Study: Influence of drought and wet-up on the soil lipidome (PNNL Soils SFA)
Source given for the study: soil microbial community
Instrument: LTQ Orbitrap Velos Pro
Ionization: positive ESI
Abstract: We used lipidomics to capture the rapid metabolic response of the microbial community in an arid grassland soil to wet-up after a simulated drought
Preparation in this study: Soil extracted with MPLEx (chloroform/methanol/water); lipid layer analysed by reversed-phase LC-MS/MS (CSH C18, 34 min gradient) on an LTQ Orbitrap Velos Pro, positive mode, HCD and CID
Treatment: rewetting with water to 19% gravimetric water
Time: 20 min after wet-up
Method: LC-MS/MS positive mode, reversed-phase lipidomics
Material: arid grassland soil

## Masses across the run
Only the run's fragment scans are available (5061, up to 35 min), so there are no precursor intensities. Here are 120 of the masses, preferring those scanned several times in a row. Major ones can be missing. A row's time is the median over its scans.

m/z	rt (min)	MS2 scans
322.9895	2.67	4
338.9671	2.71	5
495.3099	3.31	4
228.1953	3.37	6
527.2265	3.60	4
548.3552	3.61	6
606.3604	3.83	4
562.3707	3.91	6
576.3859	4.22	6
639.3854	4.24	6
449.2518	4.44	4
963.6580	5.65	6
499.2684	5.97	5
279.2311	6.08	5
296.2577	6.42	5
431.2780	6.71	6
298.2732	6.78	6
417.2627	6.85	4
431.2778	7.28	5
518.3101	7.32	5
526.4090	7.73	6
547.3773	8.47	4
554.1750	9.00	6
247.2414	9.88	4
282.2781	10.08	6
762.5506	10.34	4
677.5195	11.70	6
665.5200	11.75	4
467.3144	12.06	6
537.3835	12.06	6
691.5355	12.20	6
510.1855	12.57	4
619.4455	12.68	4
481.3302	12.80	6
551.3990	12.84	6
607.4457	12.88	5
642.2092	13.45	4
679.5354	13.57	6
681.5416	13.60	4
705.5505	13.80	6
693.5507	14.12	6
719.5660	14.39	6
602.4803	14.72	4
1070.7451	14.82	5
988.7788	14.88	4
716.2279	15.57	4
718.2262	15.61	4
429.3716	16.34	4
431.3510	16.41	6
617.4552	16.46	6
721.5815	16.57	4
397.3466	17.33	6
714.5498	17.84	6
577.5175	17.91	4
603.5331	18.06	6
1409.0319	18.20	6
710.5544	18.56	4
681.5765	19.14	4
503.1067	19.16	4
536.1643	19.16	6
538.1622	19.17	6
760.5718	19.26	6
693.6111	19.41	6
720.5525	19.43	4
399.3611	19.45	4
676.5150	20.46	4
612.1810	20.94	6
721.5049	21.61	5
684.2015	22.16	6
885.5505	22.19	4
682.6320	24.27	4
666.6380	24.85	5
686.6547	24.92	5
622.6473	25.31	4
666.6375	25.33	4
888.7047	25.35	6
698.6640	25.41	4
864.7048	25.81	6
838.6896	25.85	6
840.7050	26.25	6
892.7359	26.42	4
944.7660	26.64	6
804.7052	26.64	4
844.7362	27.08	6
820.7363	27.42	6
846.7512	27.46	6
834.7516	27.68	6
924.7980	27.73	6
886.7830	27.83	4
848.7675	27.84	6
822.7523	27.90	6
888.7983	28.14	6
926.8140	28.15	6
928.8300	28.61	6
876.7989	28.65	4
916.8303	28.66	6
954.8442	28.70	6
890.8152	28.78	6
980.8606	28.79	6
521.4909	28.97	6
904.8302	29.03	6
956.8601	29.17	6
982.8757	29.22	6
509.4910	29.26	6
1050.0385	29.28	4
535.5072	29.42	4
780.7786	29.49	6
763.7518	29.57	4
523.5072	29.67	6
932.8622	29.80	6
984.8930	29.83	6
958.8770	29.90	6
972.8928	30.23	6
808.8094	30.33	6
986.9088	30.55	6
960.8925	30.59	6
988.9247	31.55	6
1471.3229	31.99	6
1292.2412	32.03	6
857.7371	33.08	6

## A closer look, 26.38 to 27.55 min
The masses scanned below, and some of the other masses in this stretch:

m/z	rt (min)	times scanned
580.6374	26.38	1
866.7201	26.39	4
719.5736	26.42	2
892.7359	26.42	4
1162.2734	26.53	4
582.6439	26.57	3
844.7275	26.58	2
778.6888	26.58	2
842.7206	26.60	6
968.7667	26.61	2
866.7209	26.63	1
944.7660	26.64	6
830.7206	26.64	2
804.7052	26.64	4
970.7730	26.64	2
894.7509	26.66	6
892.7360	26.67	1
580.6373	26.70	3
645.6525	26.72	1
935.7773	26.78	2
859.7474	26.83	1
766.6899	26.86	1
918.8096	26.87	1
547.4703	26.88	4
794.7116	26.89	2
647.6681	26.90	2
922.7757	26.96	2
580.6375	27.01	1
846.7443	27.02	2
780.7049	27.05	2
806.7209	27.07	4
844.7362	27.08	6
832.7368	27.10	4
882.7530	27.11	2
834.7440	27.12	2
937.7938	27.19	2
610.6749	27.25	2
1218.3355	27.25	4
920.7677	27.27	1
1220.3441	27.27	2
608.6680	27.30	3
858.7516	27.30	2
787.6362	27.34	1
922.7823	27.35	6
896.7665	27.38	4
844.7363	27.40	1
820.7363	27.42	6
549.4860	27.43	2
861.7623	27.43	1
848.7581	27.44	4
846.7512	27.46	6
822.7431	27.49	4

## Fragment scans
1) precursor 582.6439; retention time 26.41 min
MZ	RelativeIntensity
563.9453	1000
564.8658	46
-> Reads as inorganic or metal-containing ion. A better scan would help confirm this.

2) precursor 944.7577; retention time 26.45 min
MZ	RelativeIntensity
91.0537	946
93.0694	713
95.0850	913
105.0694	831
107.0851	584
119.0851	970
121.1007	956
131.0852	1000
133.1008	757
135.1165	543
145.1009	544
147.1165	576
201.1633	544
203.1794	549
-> Tentative composition C61H100NO6+. The selected precursor is its M+2 isotope peak.

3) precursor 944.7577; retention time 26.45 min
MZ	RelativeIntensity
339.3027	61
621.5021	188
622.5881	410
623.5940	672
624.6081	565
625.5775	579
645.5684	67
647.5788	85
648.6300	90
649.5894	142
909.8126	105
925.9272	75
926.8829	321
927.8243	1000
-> Tentative composition C61H100NO6+. The selected precursor is its M+2 isotope peak.

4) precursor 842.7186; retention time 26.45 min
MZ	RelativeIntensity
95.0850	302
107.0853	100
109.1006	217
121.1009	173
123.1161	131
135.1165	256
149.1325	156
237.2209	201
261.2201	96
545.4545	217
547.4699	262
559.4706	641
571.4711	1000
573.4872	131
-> [M+NH4]+ of TG 50:5, C53H92O6 (rule-based lipid annotation). Only the total of carbons and double bonds is known.
Assigned peaks:
  573.4872 C37H65O4+
  571.4711 C37H63O4+
  559.4706 C36H63O4+
  547.4699 C35H63O4+
  545.4545 C35H61O4+
  261.2201 C18H29O+
  237.2209 C16H29O+
  149.1325 C11H17+
  135.1165 C10H15+
  123.1161 C9H15+
  121.1009 C9H13+
  109.1006 C8H13+
  107.0853 C8H11+
  95.0850 C7H11+

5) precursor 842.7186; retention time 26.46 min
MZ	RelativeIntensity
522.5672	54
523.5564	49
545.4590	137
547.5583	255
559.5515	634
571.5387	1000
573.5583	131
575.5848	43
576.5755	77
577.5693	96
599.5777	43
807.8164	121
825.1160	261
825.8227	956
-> Tentative composition C53H96NO6+. A better scan would help confirm this. Much of the strong signal is not assigned to this ion.

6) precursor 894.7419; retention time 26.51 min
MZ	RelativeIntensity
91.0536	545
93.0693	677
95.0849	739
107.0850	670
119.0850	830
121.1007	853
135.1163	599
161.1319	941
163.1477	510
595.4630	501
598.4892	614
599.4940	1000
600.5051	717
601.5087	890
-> Tentative composition C57H98NO6+. The selected precursor is its M+2 isotope peak.

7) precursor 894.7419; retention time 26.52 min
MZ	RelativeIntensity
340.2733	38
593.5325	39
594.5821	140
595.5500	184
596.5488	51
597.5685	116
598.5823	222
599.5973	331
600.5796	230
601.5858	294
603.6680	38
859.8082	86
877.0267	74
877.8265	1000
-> Tentative composition C57H98NO6+. The selected precursor is its M+2 isotope peak.

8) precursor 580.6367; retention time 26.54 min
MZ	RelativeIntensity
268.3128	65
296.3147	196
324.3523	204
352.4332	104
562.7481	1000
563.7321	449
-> Reads as inorganic or metal-containing ion. A better scan would help confirm this.

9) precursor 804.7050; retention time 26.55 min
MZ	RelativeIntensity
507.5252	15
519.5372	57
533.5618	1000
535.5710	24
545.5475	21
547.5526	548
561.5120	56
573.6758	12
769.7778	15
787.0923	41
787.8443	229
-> Tentative composition C50H94NO6+.

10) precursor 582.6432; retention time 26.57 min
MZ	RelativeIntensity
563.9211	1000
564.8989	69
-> Reads as inorganic or metal-containing ion. A better scan would help confirm this.

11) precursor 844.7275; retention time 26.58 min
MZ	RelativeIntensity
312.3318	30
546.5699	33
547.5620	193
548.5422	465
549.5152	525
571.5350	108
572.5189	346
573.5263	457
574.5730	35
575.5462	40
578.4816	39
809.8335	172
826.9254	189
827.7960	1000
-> Composition C53H96NO6+; not identified further. The selected precursor is its M+2 isotope peak.

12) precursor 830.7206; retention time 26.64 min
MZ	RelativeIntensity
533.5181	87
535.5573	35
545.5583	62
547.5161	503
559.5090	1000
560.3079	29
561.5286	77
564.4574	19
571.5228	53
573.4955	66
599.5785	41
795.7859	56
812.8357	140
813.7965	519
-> Tentative composition C52H96NO6+.

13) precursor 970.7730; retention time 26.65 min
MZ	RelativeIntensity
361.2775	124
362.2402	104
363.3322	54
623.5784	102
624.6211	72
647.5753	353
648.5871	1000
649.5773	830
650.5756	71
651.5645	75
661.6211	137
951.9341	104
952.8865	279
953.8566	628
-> Tentative composition C63H102NO6+. The selected precursor is its M+2 isotope peak.

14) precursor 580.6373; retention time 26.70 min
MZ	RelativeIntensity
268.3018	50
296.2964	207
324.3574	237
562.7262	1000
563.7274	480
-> Reads as inorganic or metal-containing ion. A better scan would help confirm this.

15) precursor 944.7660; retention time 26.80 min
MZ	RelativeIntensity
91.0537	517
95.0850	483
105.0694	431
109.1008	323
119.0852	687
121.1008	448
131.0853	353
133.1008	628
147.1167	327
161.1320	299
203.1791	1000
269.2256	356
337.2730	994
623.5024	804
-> [M+NH4]+ of TG 58:10, C61H98O6 (rule-based lipid annotation).
Assigned peaks:
  623.5024 C41H67O4+
  337.2730 C21H37O3+
  269.2256 C20H29+
  203.1791 C15H23+
  161.1320 C12H17+
  147.1167 C11H15+
  133.1008 C10H13+
  131.0853 C10H11+
  121.1008 C9H13+
  119.0852 C9H11+
  109.1008 C8H13+
  105.0694 C8H9+
  95.0850 C7H11+
  91.0537 C7H7+

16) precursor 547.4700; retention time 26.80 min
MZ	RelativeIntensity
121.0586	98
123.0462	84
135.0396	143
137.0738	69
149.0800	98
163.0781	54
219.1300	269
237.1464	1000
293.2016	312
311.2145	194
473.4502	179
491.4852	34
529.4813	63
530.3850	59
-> Composition C35H63O4+; not identified further. A better scan would help confirm this.

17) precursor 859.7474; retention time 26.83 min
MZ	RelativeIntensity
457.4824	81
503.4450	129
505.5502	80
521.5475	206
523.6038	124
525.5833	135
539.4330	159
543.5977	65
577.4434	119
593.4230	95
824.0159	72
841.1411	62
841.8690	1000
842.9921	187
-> Tentative composition C53H99N2O6+. Another ion of the same compound would help confirm this.

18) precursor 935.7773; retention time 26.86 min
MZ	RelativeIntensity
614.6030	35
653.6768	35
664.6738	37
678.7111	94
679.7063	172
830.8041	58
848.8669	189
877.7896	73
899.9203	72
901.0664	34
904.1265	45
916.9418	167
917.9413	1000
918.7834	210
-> Tentative composition C59H103N2O6+. Another ion of the same compound would help confirm this.

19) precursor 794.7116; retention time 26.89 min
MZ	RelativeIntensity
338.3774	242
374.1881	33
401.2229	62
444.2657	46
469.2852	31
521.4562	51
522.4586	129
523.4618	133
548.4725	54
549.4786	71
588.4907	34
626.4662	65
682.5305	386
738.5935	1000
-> Tentative composition C49H94NO6+. The selected precursor is its M+2 isotope peak.

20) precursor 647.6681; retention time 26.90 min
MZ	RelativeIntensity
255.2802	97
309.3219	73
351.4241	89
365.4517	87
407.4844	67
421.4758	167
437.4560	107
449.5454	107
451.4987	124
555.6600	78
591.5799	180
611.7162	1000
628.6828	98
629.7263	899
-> Tentative composition C44H87O2+. A better scan would help confirm this. Much of the strong signal is not assigned to this ion.

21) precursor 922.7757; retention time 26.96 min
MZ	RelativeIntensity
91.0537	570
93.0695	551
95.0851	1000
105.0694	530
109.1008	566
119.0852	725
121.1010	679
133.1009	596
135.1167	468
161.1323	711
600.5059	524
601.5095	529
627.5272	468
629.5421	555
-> Tentative composition C59H102NO6+.

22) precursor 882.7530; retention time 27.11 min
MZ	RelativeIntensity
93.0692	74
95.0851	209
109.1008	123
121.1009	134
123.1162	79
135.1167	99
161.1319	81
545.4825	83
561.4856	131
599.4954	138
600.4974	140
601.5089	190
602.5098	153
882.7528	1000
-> Composition C56H100NO6+; not identified further. Likely class: Glycerolipids.
Assigned peaks:
  882.7528 precursor
  600.4974 C38H66NO4+
  561.4856 C36H65O4+
  161.1319 C12H17+
  135.1167 C10H15+
  123.1162 C9H15+
  121.1009 C9H13+
  109.1008 C8H13+
  95.0851 C7H11+
  93.0692 C7H9+

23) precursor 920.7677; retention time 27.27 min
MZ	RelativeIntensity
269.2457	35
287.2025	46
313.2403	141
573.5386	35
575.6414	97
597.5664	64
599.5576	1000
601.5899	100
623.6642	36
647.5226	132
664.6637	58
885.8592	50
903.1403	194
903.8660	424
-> Tentative composition C59H102NO6+.
Assigned peaks:
  647.5226 C40H71O6+
  601.5899 C41H77O2+
  599.5576 C37H75O5+
  313.2403 C21H31NO+•

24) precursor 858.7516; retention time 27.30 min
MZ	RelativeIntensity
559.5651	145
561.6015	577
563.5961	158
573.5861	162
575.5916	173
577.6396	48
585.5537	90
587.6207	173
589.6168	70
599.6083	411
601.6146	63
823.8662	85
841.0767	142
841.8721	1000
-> Tentative composition C54H100NO6+.

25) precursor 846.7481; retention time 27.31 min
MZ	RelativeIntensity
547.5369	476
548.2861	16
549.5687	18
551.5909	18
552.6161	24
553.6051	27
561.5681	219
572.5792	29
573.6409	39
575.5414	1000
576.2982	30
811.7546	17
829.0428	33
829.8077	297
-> Tentative composition C53H100NO6+. A better scan would help confirm this.

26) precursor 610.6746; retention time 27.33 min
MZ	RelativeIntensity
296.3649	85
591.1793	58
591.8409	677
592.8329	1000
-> Reads as inorganic or metal-containing ion.

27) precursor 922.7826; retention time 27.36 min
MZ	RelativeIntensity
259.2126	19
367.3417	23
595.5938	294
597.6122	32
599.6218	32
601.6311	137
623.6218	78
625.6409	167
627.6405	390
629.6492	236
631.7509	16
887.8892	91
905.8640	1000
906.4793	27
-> Tentative composition C59H104NO6+.

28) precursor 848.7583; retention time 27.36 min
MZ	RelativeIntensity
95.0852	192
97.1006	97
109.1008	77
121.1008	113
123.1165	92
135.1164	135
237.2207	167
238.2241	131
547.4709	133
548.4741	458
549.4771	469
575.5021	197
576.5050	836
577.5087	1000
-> Tentative composition C53H100NO6+. The selected precursor is its M+2 isotope peak.

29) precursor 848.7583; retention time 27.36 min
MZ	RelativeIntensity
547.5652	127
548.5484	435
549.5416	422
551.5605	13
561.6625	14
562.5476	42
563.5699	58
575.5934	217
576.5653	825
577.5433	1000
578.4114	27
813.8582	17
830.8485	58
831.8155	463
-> Tentative composition C53H100NO6+. The selected precursor is its M+2 isotope peak.

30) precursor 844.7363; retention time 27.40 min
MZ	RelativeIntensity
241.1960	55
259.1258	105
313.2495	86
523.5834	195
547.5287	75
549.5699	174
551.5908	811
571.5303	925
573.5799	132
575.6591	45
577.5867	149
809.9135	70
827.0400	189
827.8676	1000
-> Tentative composition C53H98NO6+. Much of the strong signal is not assigned to this ion.

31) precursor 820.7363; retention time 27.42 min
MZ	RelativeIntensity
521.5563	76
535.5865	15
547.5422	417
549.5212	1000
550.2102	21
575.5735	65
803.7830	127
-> Ion C51H98NO6+, likely [M+NH4]+ of C51H94O6; structure open. Likely class: Glycerolipids.
Assigned peaks:
  575.5735 C39H75O2+
  549.5212 C36H69O3+
  547.5422 C37H71O2+

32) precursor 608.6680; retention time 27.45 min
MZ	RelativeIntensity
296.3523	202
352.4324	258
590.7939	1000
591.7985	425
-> Reads as inorganic or metal-containing ion.

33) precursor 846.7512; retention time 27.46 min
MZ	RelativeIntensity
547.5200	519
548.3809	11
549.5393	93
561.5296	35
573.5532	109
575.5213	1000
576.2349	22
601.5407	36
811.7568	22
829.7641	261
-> Tentative composition C53H100NO6+.
Assigned peaks:
  575.5213 C34H71O6+

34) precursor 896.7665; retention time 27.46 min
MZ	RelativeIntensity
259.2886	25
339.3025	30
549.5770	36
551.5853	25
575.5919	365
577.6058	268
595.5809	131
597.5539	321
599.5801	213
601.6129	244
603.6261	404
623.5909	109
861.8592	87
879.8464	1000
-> Tentative composition C57H102NO6+.

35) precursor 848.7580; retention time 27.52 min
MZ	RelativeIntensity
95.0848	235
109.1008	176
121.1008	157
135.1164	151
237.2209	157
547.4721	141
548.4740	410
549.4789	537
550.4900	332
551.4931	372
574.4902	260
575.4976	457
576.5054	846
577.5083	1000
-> Fragments with one fitting formula: 135.1164 C10H15+, 121.1008 C9H13+, 109.1008 C8H13+, 95.0848 C7H11+. Formula: undetermined. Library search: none.

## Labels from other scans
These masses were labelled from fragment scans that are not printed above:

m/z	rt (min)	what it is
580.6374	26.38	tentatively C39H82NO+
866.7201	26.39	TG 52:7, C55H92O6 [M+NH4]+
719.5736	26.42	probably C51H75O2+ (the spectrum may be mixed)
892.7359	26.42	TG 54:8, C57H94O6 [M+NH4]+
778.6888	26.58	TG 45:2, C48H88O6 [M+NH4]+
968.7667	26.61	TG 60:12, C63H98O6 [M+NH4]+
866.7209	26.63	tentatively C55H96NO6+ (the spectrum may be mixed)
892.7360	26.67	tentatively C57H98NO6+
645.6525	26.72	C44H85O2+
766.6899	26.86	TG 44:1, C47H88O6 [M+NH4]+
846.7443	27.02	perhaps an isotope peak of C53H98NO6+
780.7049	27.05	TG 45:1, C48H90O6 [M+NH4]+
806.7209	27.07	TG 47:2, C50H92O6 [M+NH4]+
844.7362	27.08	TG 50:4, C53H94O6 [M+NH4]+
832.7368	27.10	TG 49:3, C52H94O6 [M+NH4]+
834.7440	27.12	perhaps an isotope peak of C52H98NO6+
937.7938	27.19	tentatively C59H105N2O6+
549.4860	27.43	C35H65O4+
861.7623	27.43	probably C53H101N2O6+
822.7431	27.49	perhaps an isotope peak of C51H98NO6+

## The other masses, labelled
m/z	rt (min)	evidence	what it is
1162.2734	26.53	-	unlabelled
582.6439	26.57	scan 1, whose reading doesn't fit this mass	unlabelled
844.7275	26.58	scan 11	perhaps an isotope peak of C53H96NO6+
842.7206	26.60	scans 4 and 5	TG 50:5, C53H92O6 [M+NH4]+
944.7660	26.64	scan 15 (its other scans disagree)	TG 58:10, C61H98O6 [M+NH4]+
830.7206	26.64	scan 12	tentatively C52H96NO6+
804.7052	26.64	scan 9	tentatively C50H94NO6+
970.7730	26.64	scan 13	perhaps an isotope peak of C63H102NO6+
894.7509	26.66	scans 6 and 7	perhaps an isotope peak of C57H98NO6+
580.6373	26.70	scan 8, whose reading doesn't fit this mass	unlabelled
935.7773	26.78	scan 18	tentatively C59H103N2O6+
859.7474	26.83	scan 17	tentatively C53H99N2O6+
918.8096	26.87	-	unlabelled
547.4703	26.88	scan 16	probably C35H63O4+
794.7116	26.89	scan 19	perhaps an isotope peak of C49H94NO6+
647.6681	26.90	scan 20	tentatively C44H87O2+ (the spectrum may be mixed)
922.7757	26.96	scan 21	perhaps an isotope peak of C59H102NO6+
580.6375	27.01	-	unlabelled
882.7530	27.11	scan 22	C56H100NO6+
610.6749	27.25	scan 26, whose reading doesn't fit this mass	unlabelled
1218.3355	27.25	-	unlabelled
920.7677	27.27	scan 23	tentatively C59H102NO6+
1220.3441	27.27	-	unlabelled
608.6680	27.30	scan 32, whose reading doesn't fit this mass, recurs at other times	unlabelled (perhaps background, or a peak's tail)
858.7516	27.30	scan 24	tentatively C54H100NO6+
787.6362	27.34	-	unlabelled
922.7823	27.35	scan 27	tentatively C59H104NO6+
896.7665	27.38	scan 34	tentatively C57H102NO6+
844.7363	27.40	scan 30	tentatively C53H98NO6+ (the spectrum may be mixed)
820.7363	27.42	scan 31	probably C51H94O6 [M+NH4]+
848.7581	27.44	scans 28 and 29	perhaps an isotope peak of C53H100NO6+
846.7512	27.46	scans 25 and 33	tentatively C53H100NO6+